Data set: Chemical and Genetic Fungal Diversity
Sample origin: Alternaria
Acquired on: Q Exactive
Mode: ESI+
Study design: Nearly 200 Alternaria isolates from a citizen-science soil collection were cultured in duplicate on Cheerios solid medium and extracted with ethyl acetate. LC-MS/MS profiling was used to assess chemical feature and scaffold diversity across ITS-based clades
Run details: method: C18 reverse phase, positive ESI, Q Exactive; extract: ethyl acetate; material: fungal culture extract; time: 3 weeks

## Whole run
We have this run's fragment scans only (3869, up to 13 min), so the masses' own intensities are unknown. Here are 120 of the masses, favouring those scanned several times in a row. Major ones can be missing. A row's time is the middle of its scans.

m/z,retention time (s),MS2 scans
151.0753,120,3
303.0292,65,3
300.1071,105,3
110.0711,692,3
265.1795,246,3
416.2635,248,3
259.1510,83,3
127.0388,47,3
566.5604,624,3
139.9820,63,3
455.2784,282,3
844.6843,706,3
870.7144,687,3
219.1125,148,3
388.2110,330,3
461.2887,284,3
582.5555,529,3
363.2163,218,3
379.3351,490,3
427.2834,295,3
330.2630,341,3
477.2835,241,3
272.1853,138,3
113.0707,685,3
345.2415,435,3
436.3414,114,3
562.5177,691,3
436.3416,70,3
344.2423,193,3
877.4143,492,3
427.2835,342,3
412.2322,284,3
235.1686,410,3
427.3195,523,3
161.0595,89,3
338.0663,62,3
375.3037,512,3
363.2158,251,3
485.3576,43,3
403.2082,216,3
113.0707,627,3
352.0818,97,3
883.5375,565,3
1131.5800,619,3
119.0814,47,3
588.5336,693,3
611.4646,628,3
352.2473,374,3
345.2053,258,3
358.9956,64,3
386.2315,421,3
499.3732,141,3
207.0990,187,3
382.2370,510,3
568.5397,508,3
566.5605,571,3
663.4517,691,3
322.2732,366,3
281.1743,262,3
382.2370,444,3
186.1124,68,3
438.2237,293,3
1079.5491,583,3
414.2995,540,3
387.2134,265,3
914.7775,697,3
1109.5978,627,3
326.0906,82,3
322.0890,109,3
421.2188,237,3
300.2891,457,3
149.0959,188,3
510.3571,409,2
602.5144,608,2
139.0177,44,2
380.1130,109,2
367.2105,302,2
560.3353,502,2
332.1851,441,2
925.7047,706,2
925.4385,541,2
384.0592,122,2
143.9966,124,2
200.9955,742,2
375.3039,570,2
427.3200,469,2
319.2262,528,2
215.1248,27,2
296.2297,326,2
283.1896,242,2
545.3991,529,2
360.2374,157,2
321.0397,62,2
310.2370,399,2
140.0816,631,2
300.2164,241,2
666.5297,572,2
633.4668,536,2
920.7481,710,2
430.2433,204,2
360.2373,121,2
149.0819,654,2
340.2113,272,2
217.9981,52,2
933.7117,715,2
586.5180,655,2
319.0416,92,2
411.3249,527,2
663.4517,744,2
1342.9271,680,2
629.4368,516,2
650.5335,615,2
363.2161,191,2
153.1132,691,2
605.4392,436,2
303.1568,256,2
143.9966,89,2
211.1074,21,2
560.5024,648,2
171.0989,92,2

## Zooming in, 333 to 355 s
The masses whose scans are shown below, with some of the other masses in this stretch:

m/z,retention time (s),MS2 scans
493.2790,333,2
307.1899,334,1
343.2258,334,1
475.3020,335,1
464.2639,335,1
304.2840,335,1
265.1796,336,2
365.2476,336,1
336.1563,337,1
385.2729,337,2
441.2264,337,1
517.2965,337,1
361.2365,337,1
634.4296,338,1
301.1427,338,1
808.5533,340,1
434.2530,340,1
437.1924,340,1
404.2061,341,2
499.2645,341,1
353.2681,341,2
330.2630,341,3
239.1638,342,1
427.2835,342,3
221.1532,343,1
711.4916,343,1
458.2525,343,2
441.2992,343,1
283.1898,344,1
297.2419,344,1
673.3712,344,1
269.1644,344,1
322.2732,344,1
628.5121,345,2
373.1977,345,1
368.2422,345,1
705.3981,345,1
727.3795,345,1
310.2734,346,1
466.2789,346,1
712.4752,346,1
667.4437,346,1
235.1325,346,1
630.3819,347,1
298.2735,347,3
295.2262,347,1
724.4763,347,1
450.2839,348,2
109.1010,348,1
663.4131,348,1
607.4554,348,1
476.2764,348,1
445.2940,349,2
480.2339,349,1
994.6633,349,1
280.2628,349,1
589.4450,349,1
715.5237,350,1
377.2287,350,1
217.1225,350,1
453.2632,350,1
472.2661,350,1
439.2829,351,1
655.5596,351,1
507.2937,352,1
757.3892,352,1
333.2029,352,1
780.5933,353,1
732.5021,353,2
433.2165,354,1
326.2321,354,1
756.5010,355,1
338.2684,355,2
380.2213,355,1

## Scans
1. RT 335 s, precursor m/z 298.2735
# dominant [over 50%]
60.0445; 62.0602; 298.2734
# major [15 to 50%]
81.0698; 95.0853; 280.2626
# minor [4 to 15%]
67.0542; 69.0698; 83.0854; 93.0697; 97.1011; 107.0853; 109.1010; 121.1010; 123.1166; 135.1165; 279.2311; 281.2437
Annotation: N-acylethanolamine; NAE 16:1; C18H35NO2; [M+H]+. Double-bond position and branching are not determined.
Fragment ions:
- 60.0445 = C2H6NO+
- 62.0602 = C2H8NO+
- 67.0542 = C5H7+
- 69.0698 = C5H9+
- 81.0698 = C6H9+
- 83.0854 = C6H11+
- 93.0697 = C7H9+
- 95.0853 = C7H11+
- 97.1011 = C7H13+
- 107.0853 = C8H11+
- 109.1010 = C8H13+
- 123.1166 = C9H15+
- 135.1165 = C10H15+
- 280.2626 = C18H34NO+
- 298.2734 = C18H36NO2+ precursor

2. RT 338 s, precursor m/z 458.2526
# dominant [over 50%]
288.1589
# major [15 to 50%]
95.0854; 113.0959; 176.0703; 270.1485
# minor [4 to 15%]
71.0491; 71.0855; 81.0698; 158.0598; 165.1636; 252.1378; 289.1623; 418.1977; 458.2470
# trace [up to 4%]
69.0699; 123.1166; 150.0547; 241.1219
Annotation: The ion is C26H36NO6+.
Fragment ions:
- 71.0491 = C4H7O+
- 71.0855 = C5H11+
- 81.0698 = C6H9+
- 95.0854 = C7H11+
- 113.0959 = C7H13O+
- 158.0598 = C10H8NO+
- 165.1636 = C12H21+
- 176.0703 = C10H10NO2+
- 252.1378 = C17H18NO+
- 270.1485 = C17H20NO2+
- 288.1589 = C17H22NO3+

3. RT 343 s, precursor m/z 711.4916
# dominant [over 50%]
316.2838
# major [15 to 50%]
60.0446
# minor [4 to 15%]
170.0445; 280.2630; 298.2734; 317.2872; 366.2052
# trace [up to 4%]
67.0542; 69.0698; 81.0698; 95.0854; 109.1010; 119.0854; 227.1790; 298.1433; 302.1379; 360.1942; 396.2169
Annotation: Low-mass fragments fit 170.0445 C7H8NO4+, 60.0446 C2H6NO+. No formula scored well. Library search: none.

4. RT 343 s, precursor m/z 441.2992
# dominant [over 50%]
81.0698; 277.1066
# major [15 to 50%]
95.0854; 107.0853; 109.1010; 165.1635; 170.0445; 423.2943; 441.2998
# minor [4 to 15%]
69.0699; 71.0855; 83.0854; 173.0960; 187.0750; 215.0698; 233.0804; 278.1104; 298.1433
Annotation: Best ion formula, uncertain: C28H41O4+.
Fragment ions:
- 69.0699 = C5H9+
- 71.0855 = C5H11+
- 81.0698 = C6H9+
- 83.0854 = C6H11+
- 95.0854 = C7H11+
- 107.0853 = C8H11+
- 109.1010 = C8H13+
- 165.1635 = C12H21+
- 173.0960 = C12H13O+
- 187.0750 = C12H11O2+
- 215.0698 = C13H11O3+
- 233.0804 = C13H13O4+
- 441.2998 = C28H41O4+ precursor

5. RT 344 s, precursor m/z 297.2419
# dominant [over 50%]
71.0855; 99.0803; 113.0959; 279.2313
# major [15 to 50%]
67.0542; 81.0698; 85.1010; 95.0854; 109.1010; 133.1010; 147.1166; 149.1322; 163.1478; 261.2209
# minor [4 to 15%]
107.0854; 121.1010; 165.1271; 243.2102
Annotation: The ion is C18H33O3+.
Fragment ions:
- 67.0542 = C5H7+
- 71.0855 = C5H11+
- 81.0698 = C6H9+
- 85.1010 = C6H13+
- 95.0854 = C7H11+
- 99.0803 = C6H11O+
- 107.0854 = C8H11+
- 109.1010 = C8H13+
- 113.0959 = C7H13O+
- 133.1010 = C10H13+
- 147.1166 = C11H15+
- 149.1322 = C11H17+
- 163.1478 = C12H19+
- 165.1271 = C11H17O+
- 243.2102 = C18H27+
- 261.2209 = C18H29O+
- 279.2313 = C18H31O2+

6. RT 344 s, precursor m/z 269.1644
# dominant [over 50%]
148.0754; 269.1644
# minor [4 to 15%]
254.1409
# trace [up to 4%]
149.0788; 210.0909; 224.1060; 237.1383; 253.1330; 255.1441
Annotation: [M+H]+ of Michler`s ketone (C17H20N2O); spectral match. CN(C)c1ccc(C(=O)c2ccc(N(C)C)cc2)cc1.
Fragment ions:
- 148.0754 = C9H10NO+ (piece *C(=O)c1ccc(N(C)C)cc1)
- 210.0909 = C14H12NO+
- 224.1060 = C15H14NO+
- 253.1330 = C16H17N2O+
- 254.1409 = C16H18N2O+•
- 269.1644 = C17H21N2O+ precursor

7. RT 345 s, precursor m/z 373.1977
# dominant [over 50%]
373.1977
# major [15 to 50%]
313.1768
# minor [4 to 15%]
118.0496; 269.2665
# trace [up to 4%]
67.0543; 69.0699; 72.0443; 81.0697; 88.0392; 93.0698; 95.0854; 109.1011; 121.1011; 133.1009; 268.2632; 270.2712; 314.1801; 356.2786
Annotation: Ion C20H30NaO5+, likely [M+Na]+ of C20H30O5; structure open.
Structure candidates for C20H30O5 [M+Na]+, most likely first:
- 8% CCC=CCC1C(=O)C=CC1(CCCCCCCC(=O)O)OC(C)=O
- 5% CCC=CCC1=C(CCCCC(CCC(=O)O)OC(C)=O)CCC1=O
- 87% something else
Fragment ions:
- 81.0697 = C6H9+
- 313.1768 = C18H26NaO3+
- 373.1977 = C20H30NaO5+ precursor

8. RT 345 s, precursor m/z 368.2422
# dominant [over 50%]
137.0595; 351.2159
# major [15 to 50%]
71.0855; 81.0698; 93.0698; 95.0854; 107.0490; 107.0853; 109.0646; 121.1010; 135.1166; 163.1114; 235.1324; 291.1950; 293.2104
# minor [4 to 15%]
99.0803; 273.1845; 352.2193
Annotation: Elutes with scan 7, and the two masses fit one molecule, C20H30O5, as [M+Na]+ there and [M+NH4]+ here. So this ion is probably C20H34NO5+.
Fragment ions:
- 71.0855 = C5H11+
- 81.0698 = C6H9+
- 93.0698 = C7H9+
- 95.0854 = C7H11+
- 99.0803 = C6H11O+
- 107.0490 = C7H7O+
- 107.0853 = C8H11+
- 109.0646 = C7H9O+
- 135.1166 = C10H15+
- 137.0595 = C8H9O2+
- 163.1114 = C11H15O+
- 235.1324 = C14H19O3+
- 273.1845 = C18H25O2+
- 291.1950 = C18H27O3+
- 293.2104 = C18H29O3+
- 351.2159 = C20H31O5+

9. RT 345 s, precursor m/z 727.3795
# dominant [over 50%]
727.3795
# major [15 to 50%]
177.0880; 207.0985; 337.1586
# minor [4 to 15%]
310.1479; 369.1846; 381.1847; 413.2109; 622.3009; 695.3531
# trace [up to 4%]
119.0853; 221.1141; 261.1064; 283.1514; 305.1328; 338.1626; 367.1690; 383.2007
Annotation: Best ion formula, uncertain: C27H52N12NaO10+.
Structure candidates for C27H52N12O10 [M+Na]+, most likely first:
- 46% COCN(COC)c1nc(N(COC)COC)nc(N(COC)CN(COC)c2nc(N(COC)COC)nc(N(COC)COC)n2)n1
- 54% something else
Fragment ions:
- 119.0853 = C9H11+
- 261.1064 = C9H14N6NaO2+
- 310.1479 = C11H21N5NaO4+
- 622.3009 = C23H41N11NaO8+
- 695.3531 = C26H48N12NaO9+
- 727.3795 = C27H52N12NaO10+ precursor

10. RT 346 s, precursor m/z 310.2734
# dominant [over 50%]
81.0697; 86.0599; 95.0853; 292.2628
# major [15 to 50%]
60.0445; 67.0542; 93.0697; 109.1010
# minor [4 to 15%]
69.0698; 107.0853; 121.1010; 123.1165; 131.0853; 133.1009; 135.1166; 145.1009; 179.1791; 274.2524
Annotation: The ion is C19H36NO2+.
Fragment ions:
- 60.0445 = C2H6NO+
- 67.0542 = C5H7+
- 69.0698 = C5H9+
- 81.0697 = C6H9+
- 86.0599 = C4H8NO+
- 93.0697 = C7H9+
- 95.0853 = C7H11+
- 107.0853 = C8H11+
- 109.1010 = C8H13+
- 123.1165 = C9H15+
- 131.0853 = C10H11+
- 133.1009 = C10H13+
- 135.1166 = C10H15+
- 145.1009 = C11H13+
- 179.1791 = C13H23+
- 274.2524 = C19H32N+
- 292.2628 = C19H34NO+

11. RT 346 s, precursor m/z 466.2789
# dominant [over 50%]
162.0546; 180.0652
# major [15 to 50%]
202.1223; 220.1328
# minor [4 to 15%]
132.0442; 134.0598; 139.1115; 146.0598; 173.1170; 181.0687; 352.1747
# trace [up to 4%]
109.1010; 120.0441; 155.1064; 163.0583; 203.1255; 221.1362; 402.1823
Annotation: Ion C25H40NO7+, likely [M+H]+ of C25H39NO7; structure open.
Fragment ions:
- 132.0442 = C8H6NO+
- 134.0598 = C8H8NO+
- 139.1115 = C9H15O+
- 146.0598 = C9H8NO+
- 162.0546 = C9H8NO2+
- 173.1170 = C9H17O3+
- 180.0652 = C9H10NO3+
- 202.1223 = C13H16NO+
- 220.1328 = C13H18NO2+
- 352.1747 = C18H26NO6+

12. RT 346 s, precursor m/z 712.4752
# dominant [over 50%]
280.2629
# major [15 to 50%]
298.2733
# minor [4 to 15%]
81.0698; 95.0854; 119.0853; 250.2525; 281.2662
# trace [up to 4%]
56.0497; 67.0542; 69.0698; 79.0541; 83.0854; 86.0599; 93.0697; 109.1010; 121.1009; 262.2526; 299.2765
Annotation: Tentative formulas, best first: C37H66N3O10+ 0.10. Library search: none.

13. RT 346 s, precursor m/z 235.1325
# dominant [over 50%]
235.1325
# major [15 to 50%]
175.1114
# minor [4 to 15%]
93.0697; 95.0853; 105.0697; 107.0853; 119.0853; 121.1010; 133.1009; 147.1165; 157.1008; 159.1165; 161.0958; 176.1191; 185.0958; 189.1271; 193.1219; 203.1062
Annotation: The ion is C14H19O3+. Class: Pyrans.
Fragment ions:
- 93.0697 = C7H9+
- 95.0853 = C7H11+
- 105.0697 = C8H9+
- 107.0853 = C8H11+
- 119.0853 = C9H11+
- 133.1009 = C10H13+
- 147.1165 = C11H15+
- 157.1008 = C12H13+
- 159.1165 = C12H15+
- 161.0958 = C11H13O+
- 175.1114 = C12H15O+
- 176.1191 = C12H16O+•
- 185.0958 = C13H13O+
- 189.1271 = C13H17O+
- 193.1219 = C12H17O2+
- 203.1062 = C13H15O2+
- 235.1325 = C14H19O3+ precursor

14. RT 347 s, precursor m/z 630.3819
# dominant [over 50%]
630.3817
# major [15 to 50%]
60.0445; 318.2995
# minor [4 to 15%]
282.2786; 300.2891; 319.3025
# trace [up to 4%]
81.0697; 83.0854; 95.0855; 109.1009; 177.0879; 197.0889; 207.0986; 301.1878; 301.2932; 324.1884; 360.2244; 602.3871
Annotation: Ion C31H53N5NaO7+, likely [M+Na]+ of C31H53N5O7; structure open. Class: Peptidomimetics. Another ion of the same compound would help confirm this.
Fragment ions:
- 60.0445 = C2H6NO+
- 81.0697 = C6H9+
- 95.0855 = C7H11+
- 282.2786 = C18H36NO+
- 300.2891 = C18H38NO2+
- 301.1878 = C16H26N2NaO2+
- 318.2995 = C18H40NO3+
- 324.1884 = C14H27N3NaO4+
- 602.3871 = C30H53N5NaO6+
- 630.3817 = C31H53N5NaO7+ precursor

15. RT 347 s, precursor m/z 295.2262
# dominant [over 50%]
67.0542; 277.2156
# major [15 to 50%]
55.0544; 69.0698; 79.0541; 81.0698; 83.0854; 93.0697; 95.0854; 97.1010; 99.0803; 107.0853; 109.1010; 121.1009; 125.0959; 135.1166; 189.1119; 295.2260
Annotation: The ion is C18H31O3+.
Fragment ions:
- 55.0544 = C4H7+
- 67.0542 = C5H7+
- 69.0698 = C5H9+
- 79.0541 = C6H7+
- 81.0698 = C6H9+
- 83.0854 = C6H11+
- 93.0697 = C7H9+
- 95.0854 = C7H11+
- 97.1010 = C7H13+
- 99.0803 = C6H11O+
- 107.0853 = C8H11+
- 109.1010 = C8H13+
- 125.0959 = C8H13O+
- 135.1166 = C10H15+
- 277.2156 = C18H29O2+
- 295.2260 = C18H31O3+ precursor

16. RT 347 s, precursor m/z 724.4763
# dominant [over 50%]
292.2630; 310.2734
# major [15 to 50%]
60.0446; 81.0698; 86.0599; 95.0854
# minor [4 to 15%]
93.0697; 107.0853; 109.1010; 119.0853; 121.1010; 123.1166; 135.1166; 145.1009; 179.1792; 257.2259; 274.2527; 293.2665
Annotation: Tentative formulas, best first: C43H66NO8+ 0.68. If right, neutral C43H65NO8, [M+H]+. If C43H66NO8+: assigned ions: 310.2734 C19H36NO2+, 292.2630 C19H34NO+, 274.2527 C19H32N+, 257.2259 C19H29+, 179.1792 C13H23+, 145.1009 C11H13+, 135.1166 C10H15+, 123.1166 C9H15+, 119.0853 C9H11+, 109.1010 C8H13+, 107.0853 C8H11+, 95.0854 C7H11+, 93.0697 C7H9+, 86.0599 C4H8NO+, 81.0698 C6H9+, 60.0446 C2H6NO+. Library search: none.

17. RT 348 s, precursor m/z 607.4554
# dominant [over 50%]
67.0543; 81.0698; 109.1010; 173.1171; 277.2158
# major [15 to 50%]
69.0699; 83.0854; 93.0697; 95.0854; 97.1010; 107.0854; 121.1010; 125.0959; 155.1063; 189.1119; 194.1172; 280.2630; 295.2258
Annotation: Best ion formula, uncertain: C36H63O7+. Another ion of the same compound would help confirm this.
Fragment ions:
- 67.0543 = C5H7+
- 69.0699 = C5H9+
- 81.0698 = C6H9+
- 83.0854 = C6H11+
- 93.0697 = C7H9+
- 95.0854 = C7H11+
- 97.1010 = C7H13+
- 107.0854 = C8H11+
- 109.1010 = C8H13+
- 125.0959 = C8H13O+
- 155.1063 = C9H15O2+
- 173.1171 = C9H17O3+
- 189.1119 = C9H17O4+
- 277.2158 = C18H29O2+
- 295.2258 = C18H31O3+

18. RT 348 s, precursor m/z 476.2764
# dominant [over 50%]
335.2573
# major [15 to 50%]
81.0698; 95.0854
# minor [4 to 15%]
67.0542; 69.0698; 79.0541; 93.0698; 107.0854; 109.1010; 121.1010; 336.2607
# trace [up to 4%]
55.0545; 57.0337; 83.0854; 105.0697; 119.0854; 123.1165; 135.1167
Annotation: [M+H]+ of LPE 18:3, C23H42NO7P (rule-based lipid annotation).
Fragment ions:
- 67.0542 = C5H7+
- 69.0698 = C5H9+
- 79.0541 = C6H7+
- 81.0698 = C6H9+
- 93.0698 = C7H9+
- 95.0854 = C7H11+
- 107.0854 = C8H11+
- 109.1010 = C8H13+
- 335.2573 = C21H35O3+

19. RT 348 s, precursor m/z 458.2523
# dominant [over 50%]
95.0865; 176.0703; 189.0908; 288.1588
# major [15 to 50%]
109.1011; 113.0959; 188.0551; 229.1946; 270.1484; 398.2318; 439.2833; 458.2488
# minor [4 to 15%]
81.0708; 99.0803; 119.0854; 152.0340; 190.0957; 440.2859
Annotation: The ion is C26H36NO6+.
Fragment ions:
- 99.0803 = C6H11O+
- 109.1011 = C8H13+
- 113.0959 = C7H13O+
- 119.0854 = C9H11+
- 152.0340 = C7H6NO3+
- 176.0703 = C10H10NO2+
- 188.0551 = C7H10NO5+
- 189.0908 = C12H13O2+
- 229.1946 = C17H25+
- 270.1484 = C17H20NO2+
- 288.1588 = C17H22NO3+
- 398.2318 = C24H32NO4+
- 458.2488 = C26H36NO6+ precursor

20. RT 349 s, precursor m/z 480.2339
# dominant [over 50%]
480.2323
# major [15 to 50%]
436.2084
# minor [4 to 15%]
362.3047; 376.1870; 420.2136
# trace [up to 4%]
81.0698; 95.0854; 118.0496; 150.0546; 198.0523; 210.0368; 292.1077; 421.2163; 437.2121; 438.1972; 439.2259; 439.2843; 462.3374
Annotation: Best ion formula, uncertain: C26H35NNaO6+.
Fragment ions:
- 81.0698 = C6H9+
- 95.0854 = C7H11+
- 118.0496 = C4H8NO3+
- 150.0546 = C8H8NO2+
- 198.0523 = C10H9NNaO2+
- 210.0368 = C7H9NNaO5+
- 376.1870 = C22H27NNaO3+
- 420.2136 = C24H31NNaO4+
- 436.2084 = C24H31NNaO5+
- 480.2323 = C26H35NNaO6+ precursor

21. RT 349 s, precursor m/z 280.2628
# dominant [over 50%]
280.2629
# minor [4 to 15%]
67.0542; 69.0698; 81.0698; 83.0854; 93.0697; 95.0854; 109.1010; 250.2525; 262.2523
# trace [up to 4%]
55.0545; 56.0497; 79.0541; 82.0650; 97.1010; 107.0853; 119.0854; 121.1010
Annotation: This mass peaks at the same time as that of scan 1, and together they fit one molecule, C18H35NO2, as [M+H]+ there and [M+H-H2O]+ here. The ion is then C18H34NO+.
Fragment ions:
- 55.0545 = C4H7+
- 56.0497 = C3H6N+
- 67.0542 = C5H7+
- 69.0698 = C5H9+
- 79.0541 = C6H7+
- 81.0698 = C6H9+
- 82.0650 = C5H8N+
- 83.0854 = C6H11+
- 93.0697 = C7H9+
- 95.0854 = C7H11+
- 97.1010 = C7H13+
- 107.0853 = C8H11+
- 109.1010 = C8H13+
- 119.0854 = C9H11+
- 250.2525 = C17H32N+
- 262.2523 = C18H32N+
- 280.2629 = C18H34NO+ precursor

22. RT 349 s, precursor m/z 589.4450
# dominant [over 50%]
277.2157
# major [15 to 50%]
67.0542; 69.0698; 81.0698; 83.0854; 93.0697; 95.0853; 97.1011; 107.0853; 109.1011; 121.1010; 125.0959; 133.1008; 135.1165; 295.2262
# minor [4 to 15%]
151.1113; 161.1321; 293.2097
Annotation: The ion is C36H61O6+.
Fragment ions:
- 67.0542 = C5H7+
- 69.0698 = C5H9+
- 81.0698 = C6H9+
- 83.0854 = C6H11+
- 93.0697 = C7H9+
- 95.0853 = C7H11+
- 97.1011 = C7H13+
- 107.0853 = C8H11+
- 109.1011 = C8H13+
- 125.0959 = C8H13O+
- 133.1008 = C10H13+
- 135.1165 = C10H15+
- 151.1113 = C10H15O+
- 161.1321 = C12H17+
- 277.2157 = C18H29O2+
- 293.2097 = C18H29O3+
- 295.2262 = C18H31O3+

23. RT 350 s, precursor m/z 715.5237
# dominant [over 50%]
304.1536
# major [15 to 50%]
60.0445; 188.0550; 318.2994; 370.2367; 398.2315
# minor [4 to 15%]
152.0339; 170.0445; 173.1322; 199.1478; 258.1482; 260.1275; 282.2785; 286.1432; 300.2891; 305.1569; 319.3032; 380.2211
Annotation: Low-mass fragments fit 173.1322 C13H17+, 170.0445 C7H8NO4+, 60.0445 C2H6NO+. No formula scored well. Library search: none.

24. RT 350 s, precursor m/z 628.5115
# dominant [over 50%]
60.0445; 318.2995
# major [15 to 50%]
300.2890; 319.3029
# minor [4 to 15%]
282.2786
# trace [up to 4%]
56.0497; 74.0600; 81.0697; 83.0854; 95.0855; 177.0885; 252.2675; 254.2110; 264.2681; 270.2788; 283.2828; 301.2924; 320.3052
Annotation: A weak lead: Cer 36:2;O6, C36H69NO7, [M+H]+.
Fragment ions:
- 60.0445 = C2H6NO+
- 282.2786 = C18H36NO+
- 300.2890 = C18H38NO2+
- 318.2995 = C18H40NO3+

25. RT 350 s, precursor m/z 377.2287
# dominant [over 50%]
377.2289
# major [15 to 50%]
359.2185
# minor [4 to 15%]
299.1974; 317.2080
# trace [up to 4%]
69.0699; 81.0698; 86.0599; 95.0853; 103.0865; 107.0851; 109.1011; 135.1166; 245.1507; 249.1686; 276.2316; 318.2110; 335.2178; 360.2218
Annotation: Ion C20H34NaO5+, likely [M+Na]+ of C20H34O5; structure open.
Fragment ions:
- 81.0698 = C6H9+
- 109.1011 = C8H13+
- 135.1166 = C10H15+
- 245.1507 = C14H22NaO2+
- 249.1686 = C12H25O5+
- 299.1974 = C18H28NaO2+
- 317.2080 = C18H30NaO3+
- 335.2178 = C18H32NaO4+
- 359.2185 = C20H32NaO4+
- 377.2289 = C20H34NaO5+ precursor

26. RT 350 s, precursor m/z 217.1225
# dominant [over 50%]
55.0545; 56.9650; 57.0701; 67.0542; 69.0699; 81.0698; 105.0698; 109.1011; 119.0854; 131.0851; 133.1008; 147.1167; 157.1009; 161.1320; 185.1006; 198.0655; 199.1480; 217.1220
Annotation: Best ion formula, uncertain: C14H17O2+.
Fragment ions:
- 55.0545 = C4H7+
- 57.0701 = C4H9+
- 67.0542 = C5H7+
- 69.0699 = C5H9+
- 81.0698 = C6H9+
- 105.0698 = C8H9+
- 109.1011 = C8H13+
- 119.0854 = C9H11+
- 131.0851 = C10H11+
- 133.1008 = C10H13+
- 147.1167 = C11H15+
- 157.1009 = C12H13+
- 161.1320 = C12H17+
- 217.1220 = C14H17O2+ precursor

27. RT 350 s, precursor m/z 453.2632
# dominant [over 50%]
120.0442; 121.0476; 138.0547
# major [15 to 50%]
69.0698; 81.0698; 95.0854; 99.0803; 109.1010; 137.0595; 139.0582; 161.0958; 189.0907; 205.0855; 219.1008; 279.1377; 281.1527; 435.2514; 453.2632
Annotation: The ion is C28H37O5+. A better scan would help confirm this.
Fragment ions:
- 69.0698 = C5H9+
- 81.0698 = C6H9+
- 95.0854 = C7H11+
- 99.0803 = C6H11O+
- 109.1010 = C8H13+
- 137.0595 = C8H9O2+
- 161.0958 = C11H13O+
- 189.0907 = C12H13O2+
- 205.0855 = C12H13O3+
- 219.1008 = C13H15O3+
- 279.1377 = C19H19O2+
- 281.1527 = C19H21O2+
- 435.2514 = C28H35O4+
- 453.2632 = C28H37O5+ precursor

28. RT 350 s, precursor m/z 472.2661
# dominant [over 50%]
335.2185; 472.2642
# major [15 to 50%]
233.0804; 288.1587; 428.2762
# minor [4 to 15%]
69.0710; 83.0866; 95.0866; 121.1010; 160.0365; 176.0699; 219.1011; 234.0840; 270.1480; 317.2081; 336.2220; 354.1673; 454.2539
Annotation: Ion C25H39NNaO6+, likely [M+Na]+ of C25H39NO6; structure open.
Fragment ions:
- 160.0365 = C7H7NNaO2+
- 176.0699 = C10H10NO2+
- 219.1011 = C13H15O3+
- 233.0804 = C13H13O4+
- 270.1480 = C17H20NO2+
- 288.1587 = C17H22NO3+
- 317.2081 = C18H30NaO3+
- 335.2185 = C18H32NaO4+
- 354.1673 = C19H25NNaO4+
- 428.2762 = C24H39NNaO4+
- 472.2642 = C25H39NNaO6+ precursor

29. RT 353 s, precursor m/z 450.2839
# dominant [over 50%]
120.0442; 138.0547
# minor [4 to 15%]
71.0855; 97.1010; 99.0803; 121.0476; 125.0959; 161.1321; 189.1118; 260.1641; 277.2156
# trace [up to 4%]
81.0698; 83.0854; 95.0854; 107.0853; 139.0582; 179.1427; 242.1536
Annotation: Elutes with scan 28, and together they fit one molecule, C25H39NO6, as [M+Na]+ there and [M+H]+ here. The ion is then C25H40NO6+.
Fragment ions:
- 71.0855 = C5H11+
- 97.1010 = C7H13+
- 99.0803 = C6H11O+
- 120.0442 = C7H6NO+
- 125.0959 = C8H13O+
- 138.0547 = C7H8NO2+
- 161.1321 = C12H17+
- 189.1118 = C9H17O4+
- 260.1641 = C16H22NO2+
- 277.2156 = C18H29O2+

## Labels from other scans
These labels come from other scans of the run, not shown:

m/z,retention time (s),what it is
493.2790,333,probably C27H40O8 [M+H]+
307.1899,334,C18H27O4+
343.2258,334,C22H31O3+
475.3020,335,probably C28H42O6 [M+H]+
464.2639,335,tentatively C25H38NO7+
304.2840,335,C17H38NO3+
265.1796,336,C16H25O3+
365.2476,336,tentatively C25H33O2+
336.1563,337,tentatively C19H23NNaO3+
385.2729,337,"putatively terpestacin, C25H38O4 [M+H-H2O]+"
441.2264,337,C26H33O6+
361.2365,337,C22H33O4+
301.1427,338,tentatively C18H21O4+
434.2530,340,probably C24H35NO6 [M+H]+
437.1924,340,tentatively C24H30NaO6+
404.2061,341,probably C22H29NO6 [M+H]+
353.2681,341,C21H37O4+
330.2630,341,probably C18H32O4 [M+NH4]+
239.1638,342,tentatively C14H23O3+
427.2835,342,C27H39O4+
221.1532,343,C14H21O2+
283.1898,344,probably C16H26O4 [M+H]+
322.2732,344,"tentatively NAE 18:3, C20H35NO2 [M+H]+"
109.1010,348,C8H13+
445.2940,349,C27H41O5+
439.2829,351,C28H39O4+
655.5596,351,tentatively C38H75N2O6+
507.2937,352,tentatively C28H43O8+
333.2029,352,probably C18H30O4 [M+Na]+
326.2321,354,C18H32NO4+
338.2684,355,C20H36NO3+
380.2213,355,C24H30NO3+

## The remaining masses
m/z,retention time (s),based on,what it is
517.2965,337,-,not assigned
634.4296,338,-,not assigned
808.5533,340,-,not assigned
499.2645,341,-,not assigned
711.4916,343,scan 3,not assigned
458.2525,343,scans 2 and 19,C26H36NO6+
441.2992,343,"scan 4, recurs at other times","tentatively C28H41O4+ (perhaps background, or a peak's tail)"
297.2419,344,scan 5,C18H33O3+
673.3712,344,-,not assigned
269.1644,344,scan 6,"putatively Michler`s ketone, C17H20N2O [M+H]+, usually a lab contaminant"
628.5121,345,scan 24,"tentatively Cer 36:2;O6, C36H69NO7 [M+H]+"
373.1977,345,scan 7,probably C20H30O5 [M+Na]+
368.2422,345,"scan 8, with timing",probably [M+NH4]+ of the molecule that gives 373.1977 (C20H30O5)
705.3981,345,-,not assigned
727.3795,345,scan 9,tentatively C27H52N12NaO10+
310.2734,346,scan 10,C19H36NO2+
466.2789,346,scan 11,probably C25H39NO7 [M+H]+
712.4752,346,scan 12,not assigned
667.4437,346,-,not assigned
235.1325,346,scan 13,C14H19O3+
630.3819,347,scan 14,probably C31H53N5O7 [M+Na]+
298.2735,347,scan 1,"NAE 16:1, C18H35NO2 [M+H]+"
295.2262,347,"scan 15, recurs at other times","C18H31O3+ (perhaps background, or a peak's tail)"
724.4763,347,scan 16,not assigned
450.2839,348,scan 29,probably C25H39NO6 [M+H]+
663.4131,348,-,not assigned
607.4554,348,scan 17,tentatively C36H63O7+
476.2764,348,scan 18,"LPE 18:3, C23H42NO7P [M+H]+"
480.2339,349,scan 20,tentatively C26H35NNaO6+
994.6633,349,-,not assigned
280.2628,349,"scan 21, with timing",probably [M+H-H2O]+ of the molecule that gives 298.2735 (NAE 16:1)
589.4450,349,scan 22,C36H61O6+
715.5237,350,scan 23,not assigned
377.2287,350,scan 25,probably C20H34O5 [M+Na]+
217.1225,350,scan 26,tentatively C14H17O2+
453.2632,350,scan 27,probably C28H37O5+
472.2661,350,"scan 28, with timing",probably [M+Na]+ of the molecule that gives 450.2839 (C25H39NO6)
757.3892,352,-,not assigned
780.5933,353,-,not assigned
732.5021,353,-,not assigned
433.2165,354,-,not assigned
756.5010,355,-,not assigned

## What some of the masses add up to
- At 345 s, 2 masses probably come from one molecule, C20H30O5: 373.1977 [M+Na]+ and 368.2422 [M+NH4]+.
- At 347 s, 2 masses probably come from one molecule, NAE 16:1 (C18H35NO2): 298.2735 [M+H]+ and 280.2628 [M+H-H2O]+.
- At 348 s, 2 masses probably come from one molecule, C25H39NO6: 450.2839 [M+H]+ and 472.2661 [M+Na]+.